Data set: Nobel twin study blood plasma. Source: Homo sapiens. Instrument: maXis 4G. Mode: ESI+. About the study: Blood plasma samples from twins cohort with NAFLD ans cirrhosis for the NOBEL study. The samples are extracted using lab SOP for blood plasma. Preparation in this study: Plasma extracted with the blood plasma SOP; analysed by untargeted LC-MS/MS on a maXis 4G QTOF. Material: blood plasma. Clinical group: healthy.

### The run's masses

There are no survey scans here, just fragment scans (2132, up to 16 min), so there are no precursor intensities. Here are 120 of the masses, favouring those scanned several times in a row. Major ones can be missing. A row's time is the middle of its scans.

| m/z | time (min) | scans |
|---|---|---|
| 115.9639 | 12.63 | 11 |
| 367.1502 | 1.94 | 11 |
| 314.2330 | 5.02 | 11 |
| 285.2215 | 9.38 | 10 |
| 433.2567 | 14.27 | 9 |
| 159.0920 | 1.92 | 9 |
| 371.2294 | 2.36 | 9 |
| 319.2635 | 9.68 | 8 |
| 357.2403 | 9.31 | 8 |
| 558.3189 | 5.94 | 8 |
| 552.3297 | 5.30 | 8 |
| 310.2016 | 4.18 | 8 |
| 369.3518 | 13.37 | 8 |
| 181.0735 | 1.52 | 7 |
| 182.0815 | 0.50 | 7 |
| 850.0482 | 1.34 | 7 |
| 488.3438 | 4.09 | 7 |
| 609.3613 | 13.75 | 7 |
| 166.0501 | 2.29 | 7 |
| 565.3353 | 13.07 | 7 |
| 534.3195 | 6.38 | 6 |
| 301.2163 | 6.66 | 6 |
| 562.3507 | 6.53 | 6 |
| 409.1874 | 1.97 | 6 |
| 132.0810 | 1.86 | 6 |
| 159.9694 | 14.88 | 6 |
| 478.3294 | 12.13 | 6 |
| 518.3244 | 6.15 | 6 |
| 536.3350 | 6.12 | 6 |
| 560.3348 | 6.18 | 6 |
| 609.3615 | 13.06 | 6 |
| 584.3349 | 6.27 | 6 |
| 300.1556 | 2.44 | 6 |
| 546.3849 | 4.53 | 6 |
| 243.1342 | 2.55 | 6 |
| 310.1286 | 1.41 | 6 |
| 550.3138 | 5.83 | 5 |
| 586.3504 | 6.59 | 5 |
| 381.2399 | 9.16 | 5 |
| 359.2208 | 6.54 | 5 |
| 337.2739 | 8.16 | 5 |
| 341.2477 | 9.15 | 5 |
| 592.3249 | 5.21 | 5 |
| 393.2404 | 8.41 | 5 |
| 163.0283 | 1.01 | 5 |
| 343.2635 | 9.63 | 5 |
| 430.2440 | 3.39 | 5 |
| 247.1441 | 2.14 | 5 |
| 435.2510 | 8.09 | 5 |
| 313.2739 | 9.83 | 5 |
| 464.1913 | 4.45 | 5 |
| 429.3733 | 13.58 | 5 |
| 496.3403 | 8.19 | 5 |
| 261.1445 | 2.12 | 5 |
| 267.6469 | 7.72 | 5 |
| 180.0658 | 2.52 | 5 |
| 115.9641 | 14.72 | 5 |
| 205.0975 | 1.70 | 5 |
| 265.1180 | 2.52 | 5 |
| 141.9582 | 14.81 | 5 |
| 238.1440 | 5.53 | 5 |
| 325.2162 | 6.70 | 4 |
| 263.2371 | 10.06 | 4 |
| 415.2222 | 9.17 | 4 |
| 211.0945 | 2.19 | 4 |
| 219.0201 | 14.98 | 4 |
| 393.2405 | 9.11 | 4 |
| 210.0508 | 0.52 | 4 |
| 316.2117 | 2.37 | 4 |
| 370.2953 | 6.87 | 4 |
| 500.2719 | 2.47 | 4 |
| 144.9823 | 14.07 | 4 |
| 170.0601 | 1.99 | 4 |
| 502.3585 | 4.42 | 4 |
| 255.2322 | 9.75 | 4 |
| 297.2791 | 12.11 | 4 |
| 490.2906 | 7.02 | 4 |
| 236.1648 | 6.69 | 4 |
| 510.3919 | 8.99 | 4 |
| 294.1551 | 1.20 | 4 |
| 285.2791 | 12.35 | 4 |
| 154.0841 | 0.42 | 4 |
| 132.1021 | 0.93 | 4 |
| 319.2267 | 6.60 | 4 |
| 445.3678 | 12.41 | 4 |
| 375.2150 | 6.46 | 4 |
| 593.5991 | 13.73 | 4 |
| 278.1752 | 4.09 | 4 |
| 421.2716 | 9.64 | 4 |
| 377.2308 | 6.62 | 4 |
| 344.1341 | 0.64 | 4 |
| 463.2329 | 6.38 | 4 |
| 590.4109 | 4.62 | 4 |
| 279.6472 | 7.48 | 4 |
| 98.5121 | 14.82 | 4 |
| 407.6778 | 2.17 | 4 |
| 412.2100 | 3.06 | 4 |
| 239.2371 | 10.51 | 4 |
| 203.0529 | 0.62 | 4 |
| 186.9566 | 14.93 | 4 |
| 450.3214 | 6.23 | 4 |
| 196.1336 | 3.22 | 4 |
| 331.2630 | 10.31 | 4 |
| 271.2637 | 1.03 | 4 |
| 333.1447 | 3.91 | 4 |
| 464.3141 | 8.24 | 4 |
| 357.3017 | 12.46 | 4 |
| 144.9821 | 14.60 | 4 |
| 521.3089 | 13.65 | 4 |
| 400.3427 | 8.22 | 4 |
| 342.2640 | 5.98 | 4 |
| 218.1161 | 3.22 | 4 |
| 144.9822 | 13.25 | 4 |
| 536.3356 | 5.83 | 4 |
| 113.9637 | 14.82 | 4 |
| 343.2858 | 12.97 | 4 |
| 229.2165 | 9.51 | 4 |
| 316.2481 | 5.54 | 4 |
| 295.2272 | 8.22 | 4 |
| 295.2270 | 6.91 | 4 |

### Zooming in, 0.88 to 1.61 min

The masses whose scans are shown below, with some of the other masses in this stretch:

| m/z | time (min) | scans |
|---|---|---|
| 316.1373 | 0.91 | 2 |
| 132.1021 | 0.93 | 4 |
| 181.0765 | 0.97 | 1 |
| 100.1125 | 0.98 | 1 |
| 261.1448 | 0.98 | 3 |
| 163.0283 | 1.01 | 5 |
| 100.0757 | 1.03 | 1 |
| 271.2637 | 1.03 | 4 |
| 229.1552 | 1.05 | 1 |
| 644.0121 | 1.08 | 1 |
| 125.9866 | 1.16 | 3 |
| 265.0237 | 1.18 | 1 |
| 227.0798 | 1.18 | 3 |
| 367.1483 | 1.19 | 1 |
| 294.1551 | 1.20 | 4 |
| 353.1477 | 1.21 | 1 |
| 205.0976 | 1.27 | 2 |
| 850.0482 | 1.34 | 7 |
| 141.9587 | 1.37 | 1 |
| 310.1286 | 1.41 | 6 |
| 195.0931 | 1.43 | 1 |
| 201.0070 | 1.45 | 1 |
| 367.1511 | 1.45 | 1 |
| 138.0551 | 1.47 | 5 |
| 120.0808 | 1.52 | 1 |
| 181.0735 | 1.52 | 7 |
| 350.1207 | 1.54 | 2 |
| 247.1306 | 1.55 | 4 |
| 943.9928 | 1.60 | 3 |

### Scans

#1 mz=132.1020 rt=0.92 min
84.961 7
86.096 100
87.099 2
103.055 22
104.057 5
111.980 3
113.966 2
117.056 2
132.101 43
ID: The ion is C6H14NO2+. Estimated probability 1.00. Likely class: Carboxylic acids and derivatives. May be an in-source fragment.
Peak assignments:
- 86.096: C5H12N+ (CH2O2 lost)
- 132.101: C6H14NO2+ precursor

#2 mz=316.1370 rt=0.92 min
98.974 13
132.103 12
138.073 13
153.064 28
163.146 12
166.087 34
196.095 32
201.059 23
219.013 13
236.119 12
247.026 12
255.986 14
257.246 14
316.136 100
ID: Tentative composition C12H23NNaO7+. This ion alone may not settle the call.

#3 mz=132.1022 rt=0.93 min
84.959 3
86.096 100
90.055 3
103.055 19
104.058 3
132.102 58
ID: The ion is C6H14NO2+. Estimated probability 1.00. Likely class: Carboxylic acids and derivatives. May be an in-source fragment.
Peak assignments:
- 86.096: C5H12N+ (CH2O2 lost)
- 132.102: C6H14NO2+ precursor

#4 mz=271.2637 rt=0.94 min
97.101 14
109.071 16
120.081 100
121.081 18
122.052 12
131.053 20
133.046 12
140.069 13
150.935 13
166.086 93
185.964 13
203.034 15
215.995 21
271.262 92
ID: Fragments with one fitting formula: 97.101 C7H13+.

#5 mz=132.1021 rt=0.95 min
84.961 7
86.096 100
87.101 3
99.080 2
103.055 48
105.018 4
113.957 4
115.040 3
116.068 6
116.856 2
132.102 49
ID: The ion is C6H14NO2+. Estimated probability 1.00. Likely class: Carboxylic acids and derivatives. May be an in-source fragment.
Peak assignments:
- 86.096: C5H12N+ (CH2O2 lost)
- 132.102: C6H14NO2+ precursor

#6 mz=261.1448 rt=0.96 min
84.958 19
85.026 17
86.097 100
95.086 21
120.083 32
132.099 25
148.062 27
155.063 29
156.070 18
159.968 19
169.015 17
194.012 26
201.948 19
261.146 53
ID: The ion is C11H21N2O5+. A better scan would help confirm this. Much of the strong signal is not assigned to this ion.

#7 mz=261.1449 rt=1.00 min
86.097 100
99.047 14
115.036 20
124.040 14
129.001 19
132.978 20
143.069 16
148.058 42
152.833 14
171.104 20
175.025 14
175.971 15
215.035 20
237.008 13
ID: Fragments with one fitting formula: 86.097 C5H12N+. Commonly read as 86.097 (leucine or isoleucine immonium), though other structures fit.

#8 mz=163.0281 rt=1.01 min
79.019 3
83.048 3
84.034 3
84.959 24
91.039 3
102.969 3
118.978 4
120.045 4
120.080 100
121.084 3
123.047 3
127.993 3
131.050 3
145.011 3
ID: Reads as inorganic or metal-containing ion. A better scan would help confirm this. Estimated probability 0.78.

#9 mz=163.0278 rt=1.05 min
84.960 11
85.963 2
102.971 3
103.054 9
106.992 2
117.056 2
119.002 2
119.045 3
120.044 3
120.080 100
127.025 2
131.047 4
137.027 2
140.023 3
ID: Reads as inorganic or metal-containing ion. A better scan would help confirm this. Estimated probability 0.71.

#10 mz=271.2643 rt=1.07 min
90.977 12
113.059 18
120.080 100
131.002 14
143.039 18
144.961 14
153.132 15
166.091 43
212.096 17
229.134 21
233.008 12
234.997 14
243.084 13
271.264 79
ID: Not annotated.

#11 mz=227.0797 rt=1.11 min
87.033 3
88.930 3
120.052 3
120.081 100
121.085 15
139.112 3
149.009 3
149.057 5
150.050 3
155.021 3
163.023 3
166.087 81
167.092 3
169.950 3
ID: C11H12N2NaO2+; most likely C11H12N2O2 as [M+Na]+. No structure assigned. This ion alone may not settle the call. Estimated probability 0.81.
Peak assignments:
- 120.081: C8H10N+
- 149.057: C7H10NaO2+ (C4H2N2 lost)

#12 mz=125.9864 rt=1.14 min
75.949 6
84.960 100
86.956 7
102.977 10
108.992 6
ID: Reads as inorganic or metal-containing ion. Estimated probability 0.65.

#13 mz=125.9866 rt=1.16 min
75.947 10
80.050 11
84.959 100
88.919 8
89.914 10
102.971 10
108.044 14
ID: Likely calcium adduct ion: CaC3H4NO2+. Estimated probability 0.65.

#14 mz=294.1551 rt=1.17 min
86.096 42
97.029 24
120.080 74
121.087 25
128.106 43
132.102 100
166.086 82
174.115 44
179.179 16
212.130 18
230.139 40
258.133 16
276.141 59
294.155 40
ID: Tentative composition C12H24NO7+. Estimated probability 0.89. Likely class: Carboxylic acids and derivatives.
Peak assignments:
- 86.096: C5H12N+
- 97.029: C5H5O2+
- 120.080: C8H10N+
- 128.106: C7H14NO+
- 132.102: C6H14NO2+
- 166.086: C9H12NO2+
- 230.139: C11H20NO4+ (CH2O2 + H2O lost)
- 258.133: C12H20NO5+ (2 H2O lost)
- 294.155: C12H24NO7+ precursor

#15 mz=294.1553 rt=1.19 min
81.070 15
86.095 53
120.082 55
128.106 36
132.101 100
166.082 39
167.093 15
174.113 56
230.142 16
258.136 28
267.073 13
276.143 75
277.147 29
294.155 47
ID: Tentative composition C12H24NO7+.

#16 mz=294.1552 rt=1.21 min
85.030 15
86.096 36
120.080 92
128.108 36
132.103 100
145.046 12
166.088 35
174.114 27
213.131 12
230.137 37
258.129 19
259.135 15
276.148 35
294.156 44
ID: The ion is C12H24NO7+. A better scan would help confirm this. Estimated probability 0.94.
Peak assignments:
- 86.096: C5H12N+
- 120.080: C8H10N+
- 128.108: C7H14NO+
- 132.103: C6H14NO2+
- 294.156: C12H24NO7+ precursor

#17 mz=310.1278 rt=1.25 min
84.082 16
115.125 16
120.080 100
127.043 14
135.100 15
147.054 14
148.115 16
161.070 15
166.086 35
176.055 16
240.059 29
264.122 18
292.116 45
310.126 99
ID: Neutral losses: H2O to 292.116, CH2O2 to 264.122. Fragments with one fitting formula: 120.080 C8H10N+. Commonly read as 120.080 (phenylalanine immonium), though other structures fit.

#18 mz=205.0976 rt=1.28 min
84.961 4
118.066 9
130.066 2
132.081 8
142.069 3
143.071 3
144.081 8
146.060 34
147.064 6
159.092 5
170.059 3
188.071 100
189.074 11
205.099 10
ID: Level 2: Tryptophan | C11H12N2O2 | [M+H]+ | NC(Cc1c[nH]c2ccccc12)C(=O)O Ambiguous: O=C(O)CNCc1c[nH]c2ccccc12 fits too. (Organoheterocyclic compounds > Indoles and derivatives).
Peak assignments:
- 118.066: C8H8N+ (C3H5NO2 lost)
- 130.066: C9H8N+ (C2H5NO2 lost)
- 132.081: C9H10N+ (C2H3NO2 lost)
- 144.081: C10H10N+ (CH3NO2 lost)
- 146.060: C9H8NO+ (C2H5NO lost)
- 159.092: C10H11N2+ (CH2O2 lost)
- 188.071: C11H10NO2+ (NH3 lost)
- 205.099: C11H13N2O2+ precursor

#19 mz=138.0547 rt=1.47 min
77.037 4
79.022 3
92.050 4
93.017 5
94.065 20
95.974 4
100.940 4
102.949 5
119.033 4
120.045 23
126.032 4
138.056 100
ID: The ion is C7H8NO2+. Estimated probability 0.99.
Peak assignments:
- 92.050: C6H6N+ (CH2O2 lost)
- 94.065: C6H8N+ (CO2 lost)
- 120.045: C7H6NO+ (H2O lost)
- 138.056: C7H8NO2+ precursor

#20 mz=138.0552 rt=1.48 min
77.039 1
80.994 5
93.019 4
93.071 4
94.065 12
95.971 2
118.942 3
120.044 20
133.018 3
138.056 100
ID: The ion is C7H8NO2+. Estimated probability 1.00. Likely class: Benzene and substituted derivatives.
Peak assignments:
- 77.039: C6H5+ (CH3NO2 lost)
- 94.065: C6H8N+ (CO2 lost)
- 120.044: C7H6NO+ (H2O lost)
- 138.056: C7H8NO2+ precursor

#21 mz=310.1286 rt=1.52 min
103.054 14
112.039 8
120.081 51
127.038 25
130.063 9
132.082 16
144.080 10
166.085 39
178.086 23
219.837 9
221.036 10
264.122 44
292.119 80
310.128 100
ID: The ion is C15H20NO6+. Estimated probability 0.99.
Peak assignments:
- 103.054: C8H7+
- 112.039: C5H6NO2+
- 120.081: C8H10N+
- 127.038: C6H7O3+
- 144.080: C10H10N+
- 166.085: C9H12NO2+
- 178.086: C10H12NO2+
- 292.119: C15H18NO5+ (H2O lost)
- 310.128: C15H20NO6+ precursor

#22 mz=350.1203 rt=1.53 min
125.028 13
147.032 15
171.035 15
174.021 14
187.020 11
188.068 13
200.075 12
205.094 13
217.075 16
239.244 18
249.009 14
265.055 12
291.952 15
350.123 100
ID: Tentative composition C15H21NNaO7+. This ion alone may not settle the call.

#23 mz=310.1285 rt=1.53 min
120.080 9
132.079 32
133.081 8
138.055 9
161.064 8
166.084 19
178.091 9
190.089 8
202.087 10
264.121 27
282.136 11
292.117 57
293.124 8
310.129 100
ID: The ion is C15H20NO6+.

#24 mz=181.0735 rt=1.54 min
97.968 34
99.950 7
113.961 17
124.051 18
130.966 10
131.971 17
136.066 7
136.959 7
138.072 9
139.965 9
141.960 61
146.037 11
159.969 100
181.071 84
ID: Reads as inorganic or metal-containing ion. Estimated probability 0.80.

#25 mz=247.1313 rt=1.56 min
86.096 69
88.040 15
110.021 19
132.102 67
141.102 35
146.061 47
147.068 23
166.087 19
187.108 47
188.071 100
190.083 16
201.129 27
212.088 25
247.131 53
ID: No annotation.

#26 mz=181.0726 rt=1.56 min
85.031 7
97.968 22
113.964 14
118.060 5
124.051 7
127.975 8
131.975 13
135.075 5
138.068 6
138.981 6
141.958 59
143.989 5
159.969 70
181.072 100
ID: Reads as inorganic or metal-containing ion. Estimated probability 0.80.

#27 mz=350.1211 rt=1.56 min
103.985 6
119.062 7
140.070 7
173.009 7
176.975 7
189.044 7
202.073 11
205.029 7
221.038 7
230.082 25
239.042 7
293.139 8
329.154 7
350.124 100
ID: Unknown.

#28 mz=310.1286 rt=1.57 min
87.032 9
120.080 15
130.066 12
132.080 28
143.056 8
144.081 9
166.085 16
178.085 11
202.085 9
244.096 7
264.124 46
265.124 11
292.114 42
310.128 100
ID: Tentative composition C15H20NO6+.

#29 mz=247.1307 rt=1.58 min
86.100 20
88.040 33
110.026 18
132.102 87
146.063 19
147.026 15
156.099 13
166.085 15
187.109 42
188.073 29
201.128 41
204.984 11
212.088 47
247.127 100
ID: Neutral losses: C2H4O2 to 187.109. Fragments with one fitting formula: 88.040 C3H6NO2+.

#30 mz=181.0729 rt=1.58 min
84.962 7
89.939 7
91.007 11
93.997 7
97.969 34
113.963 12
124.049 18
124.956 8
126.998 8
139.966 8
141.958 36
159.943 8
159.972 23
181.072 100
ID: The ion is C7H9N4O2+. A better scan would help confirm this.

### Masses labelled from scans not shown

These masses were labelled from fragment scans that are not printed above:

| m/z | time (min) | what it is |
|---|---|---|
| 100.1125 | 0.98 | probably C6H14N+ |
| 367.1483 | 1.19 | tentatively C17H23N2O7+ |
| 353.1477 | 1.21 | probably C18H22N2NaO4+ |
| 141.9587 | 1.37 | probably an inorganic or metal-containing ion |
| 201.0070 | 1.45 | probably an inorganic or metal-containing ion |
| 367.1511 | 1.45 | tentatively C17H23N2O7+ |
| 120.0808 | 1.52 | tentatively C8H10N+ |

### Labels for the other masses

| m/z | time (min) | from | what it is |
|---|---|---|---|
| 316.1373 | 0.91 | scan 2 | tentatively C12H23NNaO7+ |
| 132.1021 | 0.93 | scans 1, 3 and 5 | C6H14NO2+ |
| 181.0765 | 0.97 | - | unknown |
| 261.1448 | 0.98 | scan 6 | probably C11H21N2O5+ (the spectrum may be mixed) |
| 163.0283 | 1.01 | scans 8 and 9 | probably an inorganic or metal-containing ion |
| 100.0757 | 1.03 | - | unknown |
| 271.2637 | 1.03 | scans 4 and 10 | unknown |
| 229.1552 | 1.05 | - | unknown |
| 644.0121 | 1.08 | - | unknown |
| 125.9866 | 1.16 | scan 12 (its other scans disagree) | probably an inorganic or metal-containing ion |
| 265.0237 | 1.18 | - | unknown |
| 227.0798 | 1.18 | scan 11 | probably C11H12N2O2 [M+Na]+ |
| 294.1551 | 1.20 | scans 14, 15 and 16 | tentatively C12H24NO7+ |
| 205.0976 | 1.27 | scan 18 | putatively Tryptophan or an isomer, C11H12N2O2 [M+H]+ |
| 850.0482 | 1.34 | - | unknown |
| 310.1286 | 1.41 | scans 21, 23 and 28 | C15H20NO6+ |
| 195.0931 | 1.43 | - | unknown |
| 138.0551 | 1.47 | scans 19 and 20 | C7H8NO2+ |
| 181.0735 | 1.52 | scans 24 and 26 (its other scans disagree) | probably an inorganic or metal-containing ion |
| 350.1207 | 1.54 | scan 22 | tentatively C15H21NNaO7+ |
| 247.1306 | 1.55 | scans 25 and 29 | unknown |
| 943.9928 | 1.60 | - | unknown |